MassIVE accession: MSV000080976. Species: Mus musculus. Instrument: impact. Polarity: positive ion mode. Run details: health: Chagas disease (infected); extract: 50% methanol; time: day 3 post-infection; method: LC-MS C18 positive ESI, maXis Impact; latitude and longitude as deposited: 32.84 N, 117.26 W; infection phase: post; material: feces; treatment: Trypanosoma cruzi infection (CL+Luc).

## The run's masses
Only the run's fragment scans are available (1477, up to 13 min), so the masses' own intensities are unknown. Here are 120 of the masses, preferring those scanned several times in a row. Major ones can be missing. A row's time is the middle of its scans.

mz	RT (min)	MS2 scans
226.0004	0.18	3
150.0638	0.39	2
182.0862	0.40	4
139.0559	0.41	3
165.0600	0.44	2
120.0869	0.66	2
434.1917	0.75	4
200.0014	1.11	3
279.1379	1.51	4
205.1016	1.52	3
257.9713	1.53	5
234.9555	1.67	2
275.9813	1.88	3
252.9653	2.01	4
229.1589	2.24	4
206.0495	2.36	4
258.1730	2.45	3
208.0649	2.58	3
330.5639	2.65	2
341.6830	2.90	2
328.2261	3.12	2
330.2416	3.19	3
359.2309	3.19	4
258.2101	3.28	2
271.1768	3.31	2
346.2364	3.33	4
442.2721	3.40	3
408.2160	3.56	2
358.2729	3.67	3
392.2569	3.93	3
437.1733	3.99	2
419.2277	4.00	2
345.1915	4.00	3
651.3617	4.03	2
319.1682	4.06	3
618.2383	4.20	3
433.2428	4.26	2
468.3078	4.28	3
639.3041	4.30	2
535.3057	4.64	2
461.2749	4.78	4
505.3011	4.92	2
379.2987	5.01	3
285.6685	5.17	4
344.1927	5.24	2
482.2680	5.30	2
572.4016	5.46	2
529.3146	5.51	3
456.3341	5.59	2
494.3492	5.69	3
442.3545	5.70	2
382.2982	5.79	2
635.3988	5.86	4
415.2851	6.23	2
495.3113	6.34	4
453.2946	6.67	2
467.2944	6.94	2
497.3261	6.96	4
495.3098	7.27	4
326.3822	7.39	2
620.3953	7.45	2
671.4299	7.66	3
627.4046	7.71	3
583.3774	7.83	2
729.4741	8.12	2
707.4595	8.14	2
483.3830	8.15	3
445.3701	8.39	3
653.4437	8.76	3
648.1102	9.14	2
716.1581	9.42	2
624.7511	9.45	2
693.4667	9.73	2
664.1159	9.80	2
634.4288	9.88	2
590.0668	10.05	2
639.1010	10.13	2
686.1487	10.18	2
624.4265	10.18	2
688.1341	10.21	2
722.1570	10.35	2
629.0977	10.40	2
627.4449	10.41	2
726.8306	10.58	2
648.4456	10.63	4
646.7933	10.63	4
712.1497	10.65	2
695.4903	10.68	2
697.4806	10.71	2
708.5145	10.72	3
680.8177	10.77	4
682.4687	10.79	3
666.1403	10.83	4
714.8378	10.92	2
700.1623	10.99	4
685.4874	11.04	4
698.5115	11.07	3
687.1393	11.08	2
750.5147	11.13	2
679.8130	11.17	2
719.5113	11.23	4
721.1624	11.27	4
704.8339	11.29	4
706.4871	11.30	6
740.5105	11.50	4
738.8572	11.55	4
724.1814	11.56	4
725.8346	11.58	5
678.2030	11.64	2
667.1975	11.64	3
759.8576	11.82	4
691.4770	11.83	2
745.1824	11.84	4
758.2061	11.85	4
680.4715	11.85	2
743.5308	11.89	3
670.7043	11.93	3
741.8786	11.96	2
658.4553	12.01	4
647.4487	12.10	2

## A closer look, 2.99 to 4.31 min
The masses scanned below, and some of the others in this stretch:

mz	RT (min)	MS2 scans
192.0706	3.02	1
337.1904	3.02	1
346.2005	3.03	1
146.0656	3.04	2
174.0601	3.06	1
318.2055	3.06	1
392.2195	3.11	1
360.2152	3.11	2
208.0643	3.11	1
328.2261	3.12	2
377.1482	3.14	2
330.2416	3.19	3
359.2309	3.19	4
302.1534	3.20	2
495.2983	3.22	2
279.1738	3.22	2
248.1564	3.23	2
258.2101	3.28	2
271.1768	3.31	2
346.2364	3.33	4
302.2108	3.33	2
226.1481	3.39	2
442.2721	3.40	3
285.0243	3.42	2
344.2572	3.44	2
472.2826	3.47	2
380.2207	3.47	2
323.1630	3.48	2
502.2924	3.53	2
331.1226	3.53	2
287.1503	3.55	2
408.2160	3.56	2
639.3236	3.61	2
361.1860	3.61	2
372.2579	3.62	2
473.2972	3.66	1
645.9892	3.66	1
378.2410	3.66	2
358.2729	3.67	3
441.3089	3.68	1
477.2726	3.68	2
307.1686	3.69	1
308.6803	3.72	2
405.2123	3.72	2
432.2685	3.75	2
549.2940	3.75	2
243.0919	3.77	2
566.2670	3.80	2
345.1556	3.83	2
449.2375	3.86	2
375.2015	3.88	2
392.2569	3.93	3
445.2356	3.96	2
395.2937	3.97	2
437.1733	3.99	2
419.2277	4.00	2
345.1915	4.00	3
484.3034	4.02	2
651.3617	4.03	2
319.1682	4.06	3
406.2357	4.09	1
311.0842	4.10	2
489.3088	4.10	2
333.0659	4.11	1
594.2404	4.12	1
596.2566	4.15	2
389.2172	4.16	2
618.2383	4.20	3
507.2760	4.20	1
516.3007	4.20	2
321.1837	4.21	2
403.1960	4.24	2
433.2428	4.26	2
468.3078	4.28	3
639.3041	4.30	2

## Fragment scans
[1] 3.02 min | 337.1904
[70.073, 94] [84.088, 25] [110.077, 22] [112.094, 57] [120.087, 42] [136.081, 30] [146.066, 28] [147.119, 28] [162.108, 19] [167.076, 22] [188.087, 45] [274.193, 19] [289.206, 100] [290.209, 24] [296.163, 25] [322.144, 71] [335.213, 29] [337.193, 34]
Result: Probably not a sample metabolite as such: calcium adduct ion, CaC18H33OS+.

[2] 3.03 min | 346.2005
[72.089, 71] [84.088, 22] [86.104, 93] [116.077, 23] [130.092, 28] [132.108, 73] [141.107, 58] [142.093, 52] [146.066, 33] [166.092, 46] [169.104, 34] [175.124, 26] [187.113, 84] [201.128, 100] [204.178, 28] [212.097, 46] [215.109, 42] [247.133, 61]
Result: Tentative composition C15H28N3O6+. This scan alone may not settle the call.

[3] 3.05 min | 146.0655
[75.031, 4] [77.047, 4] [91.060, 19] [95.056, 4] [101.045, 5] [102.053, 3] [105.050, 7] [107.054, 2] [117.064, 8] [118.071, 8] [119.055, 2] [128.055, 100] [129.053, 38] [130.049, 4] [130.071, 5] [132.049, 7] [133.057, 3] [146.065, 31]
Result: Tentative composition C6H12NOS+. This scan alone may not settle the call.

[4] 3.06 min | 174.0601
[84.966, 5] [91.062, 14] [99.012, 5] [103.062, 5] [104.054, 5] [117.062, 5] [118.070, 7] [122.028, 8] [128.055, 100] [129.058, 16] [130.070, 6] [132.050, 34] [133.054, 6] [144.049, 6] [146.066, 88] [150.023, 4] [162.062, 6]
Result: Tentative composition C7H12NO2S+. This ion alone may not settle the call.

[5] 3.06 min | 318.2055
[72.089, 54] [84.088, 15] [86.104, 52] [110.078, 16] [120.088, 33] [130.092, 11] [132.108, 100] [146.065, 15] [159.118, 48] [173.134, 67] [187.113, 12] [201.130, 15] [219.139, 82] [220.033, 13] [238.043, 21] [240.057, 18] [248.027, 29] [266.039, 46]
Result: Tentative composition C14H28N3O5+. This scan alone may not settle the call. Some main peaks are unassigned, so the spectrum may be mixed.

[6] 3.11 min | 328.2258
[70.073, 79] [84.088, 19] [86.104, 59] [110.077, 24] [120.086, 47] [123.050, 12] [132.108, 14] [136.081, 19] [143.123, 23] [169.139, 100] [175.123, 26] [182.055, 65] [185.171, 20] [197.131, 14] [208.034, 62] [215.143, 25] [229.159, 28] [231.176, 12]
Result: Tentative composition C16H30N3O4+. This scan alone may not settle the call. Some main peaks are unassigned, so the spectrum may be mixed.

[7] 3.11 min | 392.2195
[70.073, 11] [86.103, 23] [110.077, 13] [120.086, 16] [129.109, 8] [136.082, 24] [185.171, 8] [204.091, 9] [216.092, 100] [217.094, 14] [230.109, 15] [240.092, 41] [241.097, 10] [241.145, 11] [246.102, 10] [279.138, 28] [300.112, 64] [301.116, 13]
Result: Tentative composition C20H30N3O5+. This scan alone may not settle the call.

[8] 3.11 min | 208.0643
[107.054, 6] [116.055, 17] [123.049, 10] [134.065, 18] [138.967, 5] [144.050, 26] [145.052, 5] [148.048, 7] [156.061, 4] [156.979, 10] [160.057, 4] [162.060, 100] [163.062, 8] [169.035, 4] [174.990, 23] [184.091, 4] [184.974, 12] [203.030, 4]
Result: Tentative composition C7H14NO4S+. This ion alone may not settle the call.

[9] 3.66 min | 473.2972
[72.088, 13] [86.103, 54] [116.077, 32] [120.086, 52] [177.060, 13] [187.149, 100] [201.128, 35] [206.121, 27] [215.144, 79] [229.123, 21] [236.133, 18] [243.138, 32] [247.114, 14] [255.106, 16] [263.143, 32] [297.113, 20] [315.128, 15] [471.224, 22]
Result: C22H41N4O7+; most likely C22H40N4O7 as [M+H]+. No structure assigned. This scan alone may not settle the call.

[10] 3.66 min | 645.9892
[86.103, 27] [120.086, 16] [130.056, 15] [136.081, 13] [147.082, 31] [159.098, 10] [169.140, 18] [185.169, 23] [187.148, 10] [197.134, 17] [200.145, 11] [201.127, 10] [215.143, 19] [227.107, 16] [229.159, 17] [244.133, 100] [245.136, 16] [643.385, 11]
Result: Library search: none. No confident formula.

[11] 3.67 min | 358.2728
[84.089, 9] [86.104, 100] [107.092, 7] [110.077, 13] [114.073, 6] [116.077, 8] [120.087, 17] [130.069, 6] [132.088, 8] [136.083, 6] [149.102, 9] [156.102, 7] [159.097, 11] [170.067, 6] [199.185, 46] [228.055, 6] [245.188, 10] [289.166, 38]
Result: Tentative composition C18H36N3O4+. This scan alone may not settle the call. Some main peaks are unassigned, so the spectrum may be mixed.

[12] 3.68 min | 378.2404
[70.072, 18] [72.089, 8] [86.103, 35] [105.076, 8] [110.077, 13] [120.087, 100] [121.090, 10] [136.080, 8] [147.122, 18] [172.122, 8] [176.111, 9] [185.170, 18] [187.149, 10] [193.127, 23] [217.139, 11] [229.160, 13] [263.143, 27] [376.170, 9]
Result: Fragment formulas: 263.143 C19H19O+, 229.160 C16H21O+, 187.149 C14H19+. Tentative composition C20H32N3O4+. Some main peaks are unassigned, so the spectrum may be mixed.

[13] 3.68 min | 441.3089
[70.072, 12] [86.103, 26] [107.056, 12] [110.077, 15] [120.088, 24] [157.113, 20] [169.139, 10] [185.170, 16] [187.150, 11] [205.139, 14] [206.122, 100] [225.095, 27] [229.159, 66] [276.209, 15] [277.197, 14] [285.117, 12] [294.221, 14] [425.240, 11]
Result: Peaks explained: 276.209 C16H26N3O+, 229.159 C16H21O+. C22H41N4O5+; most likely C22H40N4O5 as [M+H]+. No structure assigned. Some main peaks are unassigned, so the spectrum may be mixed.

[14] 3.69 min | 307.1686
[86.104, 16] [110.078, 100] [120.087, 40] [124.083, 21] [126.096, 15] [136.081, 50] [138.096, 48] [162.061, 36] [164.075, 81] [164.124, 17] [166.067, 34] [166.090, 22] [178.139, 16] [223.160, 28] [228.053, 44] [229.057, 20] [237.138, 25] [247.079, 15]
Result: Ion formula C16H23N2O4+; adduct and structure open. This scan alone may not settle the call. Some main peaks are unassigned, so the spectrum may be mixed.

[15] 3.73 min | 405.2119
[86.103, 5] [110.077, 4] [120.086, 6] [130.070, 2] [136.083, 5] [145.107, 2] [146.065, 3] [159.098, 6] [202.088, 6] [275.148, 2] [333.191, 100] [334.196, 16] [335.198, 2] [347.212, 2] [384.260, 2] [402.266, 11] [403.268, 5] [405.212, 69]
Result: C17H34NaO9+; most likely C17H34O9 as [M+Na]+. No structure assigned.
Possible structures for C17H34O9 [M+Na]+ (probability):
  24% CCOCCOCCOCCOCCOCCOCCOCCC(=O)O
  76% other

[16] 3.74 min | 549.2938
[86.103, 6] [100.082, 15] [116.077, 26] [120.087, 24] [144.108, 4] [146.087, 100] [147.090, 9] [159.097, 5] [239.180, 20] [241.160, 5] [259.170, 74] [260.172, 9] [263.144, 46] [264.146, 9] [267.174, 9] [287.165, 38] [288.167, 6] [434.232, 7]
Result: Peaks explained: 434.232 C22H32N3O6+, 263.144 C19H19O+, 259.170 C17H23O2+, 239.180 C18H23+. Tentative composition C27H41N4O8+.

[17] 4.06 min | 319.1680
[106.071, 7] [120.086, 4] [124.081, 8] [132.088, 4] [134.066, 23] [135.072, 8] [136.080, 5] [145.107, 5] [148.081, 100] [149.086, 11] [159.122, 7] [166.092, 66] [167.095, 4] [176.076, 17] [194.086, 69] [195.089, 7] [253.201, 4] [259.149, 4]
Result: Ion formula C17H23N2O4+; adduct and structure open. This scan alone may not settle the call. Some main peaks are unassigned, so the spectrum may be mixed.

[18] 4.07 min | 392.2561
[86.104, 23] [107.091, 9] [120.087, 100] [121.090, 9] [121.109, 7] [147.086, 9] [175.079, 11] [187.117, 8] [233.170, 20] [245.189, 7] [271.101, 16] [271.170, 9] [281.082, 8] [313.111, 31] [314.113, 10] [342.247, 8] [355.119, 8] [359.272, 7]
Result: Ion formula C21H34N3O4+; adduct and structure open. This scan alone may not settle the call. Some main peaks are unassigned, so the spectrum may be mixed.

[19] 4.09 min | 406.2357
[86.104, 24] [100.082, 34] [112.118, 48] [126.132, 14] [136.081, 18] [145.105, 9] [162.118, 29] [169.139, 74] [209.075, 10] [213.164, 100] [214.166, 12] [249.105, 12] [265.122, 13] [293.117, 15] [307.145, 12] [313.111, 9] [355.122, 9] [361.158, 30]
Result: Tentative composition C21H32N3O5+. This scan alone may not settle the call. Some main peaks are unassigned, so the spectrum may be mixed.

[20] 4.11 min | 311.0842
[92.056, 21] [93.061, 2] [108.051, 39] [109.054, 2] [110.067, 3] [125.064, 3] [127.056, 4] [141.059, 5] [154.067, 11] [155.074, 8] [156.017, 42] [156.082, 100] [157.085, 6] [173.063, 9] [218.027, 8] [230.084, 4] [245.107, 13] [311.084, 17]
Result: [M+H]+ of C12H14N4O4S, probably Sulfadimethoxine, COc1cc(NS(=O)(=O)c2ccc(N)cc2)nc(OC)n1. Class: Benzene and substituted derivatives.
Possible structures for C12H14N4O4S [M+H]+ (probability):
  80% Sulfadimethoxine, COc1cc(NS(=O)(=O)c2ccc(N)cc2)nc(OC)n1
  8% Sulfadoxine, COc1ncnc(NS(=O)(=O)c2ccc(N)cc2)c1OC
  7% sulphamoprine, COc1cc(OC)nc(NS(=O)(=O)c2ccc(N)cc2)n1
  5% other

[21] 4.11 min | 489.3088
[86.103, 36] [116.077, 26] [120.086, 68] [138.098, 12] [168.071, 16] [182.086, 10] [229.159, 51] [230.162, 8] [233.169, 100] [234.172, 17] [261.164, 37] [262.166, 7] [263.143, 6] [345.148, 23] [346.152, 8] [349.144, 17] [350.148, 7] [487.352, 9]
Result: Assigned product ions: 345.148 C18H21N2O5+, 229.159 C16H21O+. C26H41N4O5+; most likely C26H40N4O5 as [M+H]+. No structure assigned. Some main peaks are unassigned, so the spectrum may be mixed.

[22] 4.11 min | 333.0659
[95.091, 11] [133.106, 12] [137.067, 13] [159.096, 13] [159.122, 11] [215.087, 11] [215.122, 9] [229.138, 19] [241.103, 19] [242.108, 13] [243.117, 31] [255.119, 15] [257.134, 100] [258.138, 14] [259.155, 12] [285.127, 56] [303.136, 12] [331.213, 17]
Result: Comes out with scan 20, and the two masses fit one molecule, C12H14N4O4S, as [M+H]+ there and [M+Na]+ here. That would make the ion C12H14N4NaO4S+.

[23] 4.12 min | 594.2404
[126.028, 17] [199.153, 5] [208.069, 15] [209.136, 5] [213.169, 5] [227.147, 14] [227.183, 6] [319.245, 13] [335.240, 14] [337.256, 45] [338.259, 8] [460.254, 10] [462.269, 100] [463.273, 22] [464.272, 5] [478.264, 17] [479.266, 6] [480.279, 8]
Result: Assigned ions: 227.183 C14H27S+, 227.147 C13H23OS+, 213.169 C13H25S+, 209.136 C13H21S+, 199.153 C12H23S+. Tentative composition C26H44NO10S2+. Class: Steroids and steroid derivatives.

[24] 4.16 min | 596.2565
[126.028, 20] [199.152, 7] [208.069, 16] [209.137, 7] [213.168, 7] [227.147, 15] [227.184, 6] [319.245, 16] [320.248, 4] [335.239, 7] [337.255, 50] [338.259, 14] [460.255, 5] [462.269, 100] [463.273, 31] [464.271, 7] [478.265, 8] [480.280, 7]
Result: Fragments: 227.147 C13H23OS+, 213.168 C13H25S+, 209.137 C13H21S+. [M+H]+ of C26H45NO10S2; a weak lead is 3-Sulfocholyltaurine, CC(CCC(=O)NCCS(=O)(=O)O)C1CCC2C3C(O)CC4CC(OS(=O)(=O)O)CCC4(C)C3CC(O)C12C or something close to it. Class: Steroids and steroid derivatives.
Possible structures for C26H45NO10S2 [M+H]+ (probability):
  40% 3-Sulfocholyltaurine, CC(CCC(=O)NCCS(=O)(=O)O)C1CCC2C3C(O)CC4CC(OS(=O)(=O)O)CCC4(C)C3CC(O)C12C
  13% CC(CCC(=O)NCCS(=O)(=O)O)C1CCC2C3C(OS(=O)(=O)O)CC4CC(O)CCC4(C)C3CC(O)C12C
  6% CC(CCC(=O)NCCS(=O)(=O)O)C1CCC2C3C(OS(=O)(=O)O)C(O)C4CC(O)CCC4(C)C3CCC12C
  41% other

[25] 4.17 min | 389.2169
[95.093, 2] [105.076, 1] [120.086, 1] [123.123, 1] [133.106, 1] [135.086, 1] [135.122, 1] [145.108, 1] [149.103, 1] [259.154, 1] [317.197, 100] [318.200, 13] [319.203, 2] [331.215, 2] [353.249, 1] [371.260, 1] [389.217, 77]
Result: C17H34NaO8+; most likely C17H34O8 as [M+Na]+. No structure assigned. This scan alone may not settle the call.
Possible structures for C17H34O8 [M+Na]+ (probability):
  23% CCCCOCCOCCOCCOCCOCCOCCC(=O)O
  77% other

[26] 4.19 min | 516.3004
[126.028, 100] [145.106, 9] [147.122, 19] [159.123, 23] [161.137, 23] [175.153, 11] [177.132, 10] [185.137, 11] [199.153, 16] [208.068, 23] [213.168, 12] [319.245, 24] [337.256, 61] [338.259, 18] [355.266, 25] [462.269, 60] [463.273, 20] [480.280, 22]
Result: Fragment formulas: 480.280 C26H42NO5S+, 462.269 C26H40NO4S+, 161.137 C9H21S+. Ion formula C26H46NO7S+; adduct and structure open. Class: Steroids and steroid derivatives.

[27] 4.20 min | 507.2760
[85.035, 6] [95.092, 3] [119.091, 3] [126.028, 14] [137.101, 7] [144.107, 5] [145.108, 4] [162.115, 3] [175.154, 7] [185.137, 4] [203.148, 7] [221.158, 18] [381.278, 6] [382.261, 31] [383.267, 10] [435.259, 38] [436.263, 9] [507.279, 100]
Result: Assigned product ions: 435.259 C20H39N2O6S+, 221.158 C11H25O2S+, 203.148 C11H23OS+, 185.137 C11H21S+. Tentative composition C23H43N2O8S+.

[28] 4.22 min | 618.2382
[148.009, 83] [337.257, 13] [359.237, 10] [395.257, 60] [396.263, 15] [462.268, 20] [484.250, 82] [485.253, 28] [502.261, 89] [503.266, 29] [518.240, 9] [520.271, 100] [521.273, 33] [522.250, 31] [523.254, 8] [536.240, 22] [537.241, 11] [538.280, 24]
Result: Comes out with scan 24, and together they fit one molecule, C26H45NO10S2, as [M+H]+ there and [M+Na]+ here. That would make the ion C26H45NNaO10S2+.

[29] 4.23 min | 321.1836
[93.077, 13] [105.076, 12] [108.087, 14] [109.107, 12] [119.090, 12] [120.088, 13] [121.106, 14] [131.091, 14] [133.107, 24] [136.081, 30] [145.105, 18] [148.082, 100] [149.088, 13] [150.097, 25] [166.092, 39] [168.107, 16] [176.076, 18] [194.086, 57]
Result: Tentative composition C17H25N2O4+. This spectrum alone may not be enough to confirm it. Some main peaks are unassigned, so the spectrum may be mixed.

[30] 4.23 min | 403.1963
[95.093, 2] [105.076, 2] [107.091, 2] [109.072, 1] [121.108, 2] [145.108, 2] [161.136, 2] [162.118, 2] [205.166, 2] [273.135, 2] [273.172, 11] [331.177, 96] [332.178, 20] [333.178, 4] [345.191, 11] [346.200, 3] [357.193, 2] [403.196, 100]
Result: C17H32NaO9+; most likely C17H32O9 as [M+Na]+. No structure assigned. Class: Carboxylic acids and derivatives.
Possible structures for C17H32O9 [M+Na]+ (probability):
  21% C=CCOCCOCCOCCOCCOCCOCCOCC(=O)O
  13% C=COCCOCCOCCOCCOCCOCCOCCC(=O)O
  4% C=CC(=O)OCCOCCOCCOCCOCCOCCOCCO
  62% other

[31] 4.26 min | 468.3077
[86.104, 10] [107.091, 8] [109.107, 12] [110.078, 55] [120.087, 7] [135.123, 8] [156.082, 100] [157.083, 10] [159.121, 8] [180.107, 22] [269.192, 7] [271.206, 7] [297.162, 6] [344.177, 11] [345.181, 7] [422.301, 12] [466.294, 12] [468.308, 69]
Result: C24H42N3O6+; most likely C24H41N3O6 as [M+H]+. No structure assigned. This scan alone may not settle the call.

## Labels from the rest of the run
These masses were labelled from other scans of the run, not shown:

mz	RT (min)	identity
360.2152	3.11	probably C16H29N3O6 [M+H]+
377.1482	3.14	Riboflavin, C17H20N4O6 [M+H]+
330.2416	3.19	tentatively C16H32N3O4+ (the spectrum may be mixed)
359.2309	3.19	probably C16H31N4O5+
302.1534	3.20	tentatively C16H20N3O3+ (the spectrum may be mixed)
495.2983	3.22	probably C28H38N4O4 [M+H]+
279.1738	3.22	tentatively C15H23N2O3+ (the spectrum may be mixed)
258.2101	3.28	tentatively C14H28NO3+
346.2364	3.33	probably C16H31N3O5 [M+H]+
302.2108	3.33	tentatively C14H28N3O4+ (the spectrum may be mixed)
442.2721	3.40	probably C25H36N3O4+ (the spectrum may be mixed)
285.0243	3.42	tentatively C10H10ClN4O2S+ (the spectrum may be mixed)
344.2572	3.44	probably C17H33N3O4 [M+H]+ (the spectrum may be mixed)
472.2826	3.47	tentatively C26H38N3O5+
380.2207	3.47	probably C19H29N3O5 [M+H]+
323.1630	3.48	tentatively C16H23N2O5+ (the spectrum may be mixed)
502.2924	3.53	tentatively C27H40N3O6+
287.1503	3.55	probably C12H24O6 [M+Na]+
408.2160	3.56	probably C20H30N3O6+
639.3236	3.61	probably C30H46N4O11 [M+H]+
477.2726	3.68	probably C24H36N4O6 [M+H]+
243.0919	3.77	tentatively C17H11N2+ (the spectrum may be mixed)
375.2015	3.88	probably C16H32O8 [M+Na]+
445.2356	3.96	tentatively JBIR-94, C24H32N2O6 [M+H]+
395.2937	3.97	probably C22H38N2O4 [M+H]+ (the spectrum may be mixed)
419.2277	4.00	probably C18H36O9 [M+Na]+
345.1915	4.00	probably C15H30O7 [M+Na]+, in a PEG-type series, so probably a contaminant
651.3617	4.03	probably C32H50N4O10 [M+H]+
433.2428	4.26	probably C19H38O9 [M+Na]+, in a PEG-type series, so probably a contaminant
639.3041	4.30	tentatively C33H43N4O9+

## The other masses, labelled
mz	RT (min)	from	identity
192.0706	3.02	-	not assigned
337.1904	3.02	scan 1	probably a calcium adduct ion
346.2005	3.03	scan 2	tentatively C15H28N3O6+
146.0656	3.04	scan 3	tentatively C6H12NOS+
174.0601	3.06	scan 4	tentatively C7H12NO2S+
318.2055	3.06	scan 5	tentatively C14H28N3O5+ (the spectrum may be mixed)
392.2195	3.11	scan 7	tentatively C20H30N3O5+
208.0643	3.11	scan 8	tentatively C7H14NO4S+
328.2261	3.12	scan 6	tentatively C16H30N3O4+ (the spectrum may be mixed)
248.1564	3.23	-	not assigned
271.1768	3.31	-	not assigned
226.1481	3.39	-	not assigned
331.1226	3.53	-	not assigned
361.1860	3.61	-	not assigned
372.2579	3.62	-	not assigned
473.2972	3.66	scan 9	probably C22H40N4O7 [M+H]+
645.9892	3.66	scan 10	not assigned
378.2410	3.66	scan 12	tentatively C20H32N3O4+ (the spectrum may be mixed)
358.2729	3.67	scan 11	tentatively C18H36N3O4+ (the spectrum may be mixed)
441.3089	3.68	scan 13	probably C22H40N4O5 [M+H]+ (the spectrum may be mixed)
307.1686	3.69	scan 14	probably C16H23N2O4+ (the spectrum may be mixed)
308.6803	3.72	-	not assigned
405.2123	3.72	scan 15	probably C17H34O9 [M+Na]+
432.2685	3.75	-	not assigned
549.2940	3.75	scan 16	tentatively C27H41N4O8+
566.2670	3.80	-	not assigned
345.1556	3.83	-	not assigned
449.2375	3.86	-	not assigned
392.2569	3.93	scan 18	probably C21H34N3O4+ (the spectrum may be mixed)
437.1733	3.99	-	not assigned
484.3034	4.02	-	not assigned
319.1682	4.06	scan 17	probably C17H23N2O4+ (the spectrum may be mixed)
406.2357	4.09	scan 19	tentatively C21H32N3O5+ (the spectrum may be mixed)
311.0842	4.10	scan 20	likely Sulfadimethoxine, C12H14N4O4S [M+H]+, often an added standard
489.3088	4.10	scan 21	probably C26H40N4O5 [M+H]+ (the spectrum may be mixed)
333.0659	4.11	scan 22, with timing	probably [M+Na]+ of the molecule that gives 311.0842 (likely Sulfadimethoxine), often an added standard
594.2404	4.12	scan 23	tentatively C26H44NO10S2+
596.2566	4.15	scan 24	tentatively 3-Sulfocholyltaurine or an isomer, C26H45NO10S2 [M+H]+
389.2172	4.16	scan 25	probably C17H34O8 [M+Na]+, in a PEG-type series, so probably a contaminant
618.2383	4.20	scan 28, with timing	probably [M+Na]+ of the molecule that gives 596.2566 (tentatively 3-Sulfocholyltaurine or an isomer)
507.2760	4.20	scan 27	tentatively C23H43N2O8S+
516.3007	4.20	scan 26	C26H46NO7S+
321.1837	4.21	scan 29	tentatively C17H25N2O4+ (the spectrum may be mixed)
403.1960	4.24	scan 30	probably C17H32O9 [M+Na]+
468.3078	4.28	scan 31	probably C24H41N3O6 [M+H]+

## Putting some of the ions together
- At 4.10 min, 2 masses probably come from one molecule, likely Sulfadimethoxine (C12H14N4O4S), often an added standard: 311.0842 [M+H]+ and 333.0659 [M+Na]+.
- At 4.15 min, 2 masses probably come from one molecule, tentatively 3-Sulfocholyltaurine or an isomer (C26H45NO10S2): 596.2566 [M+H]+ and 618.2383 [M+Na]+.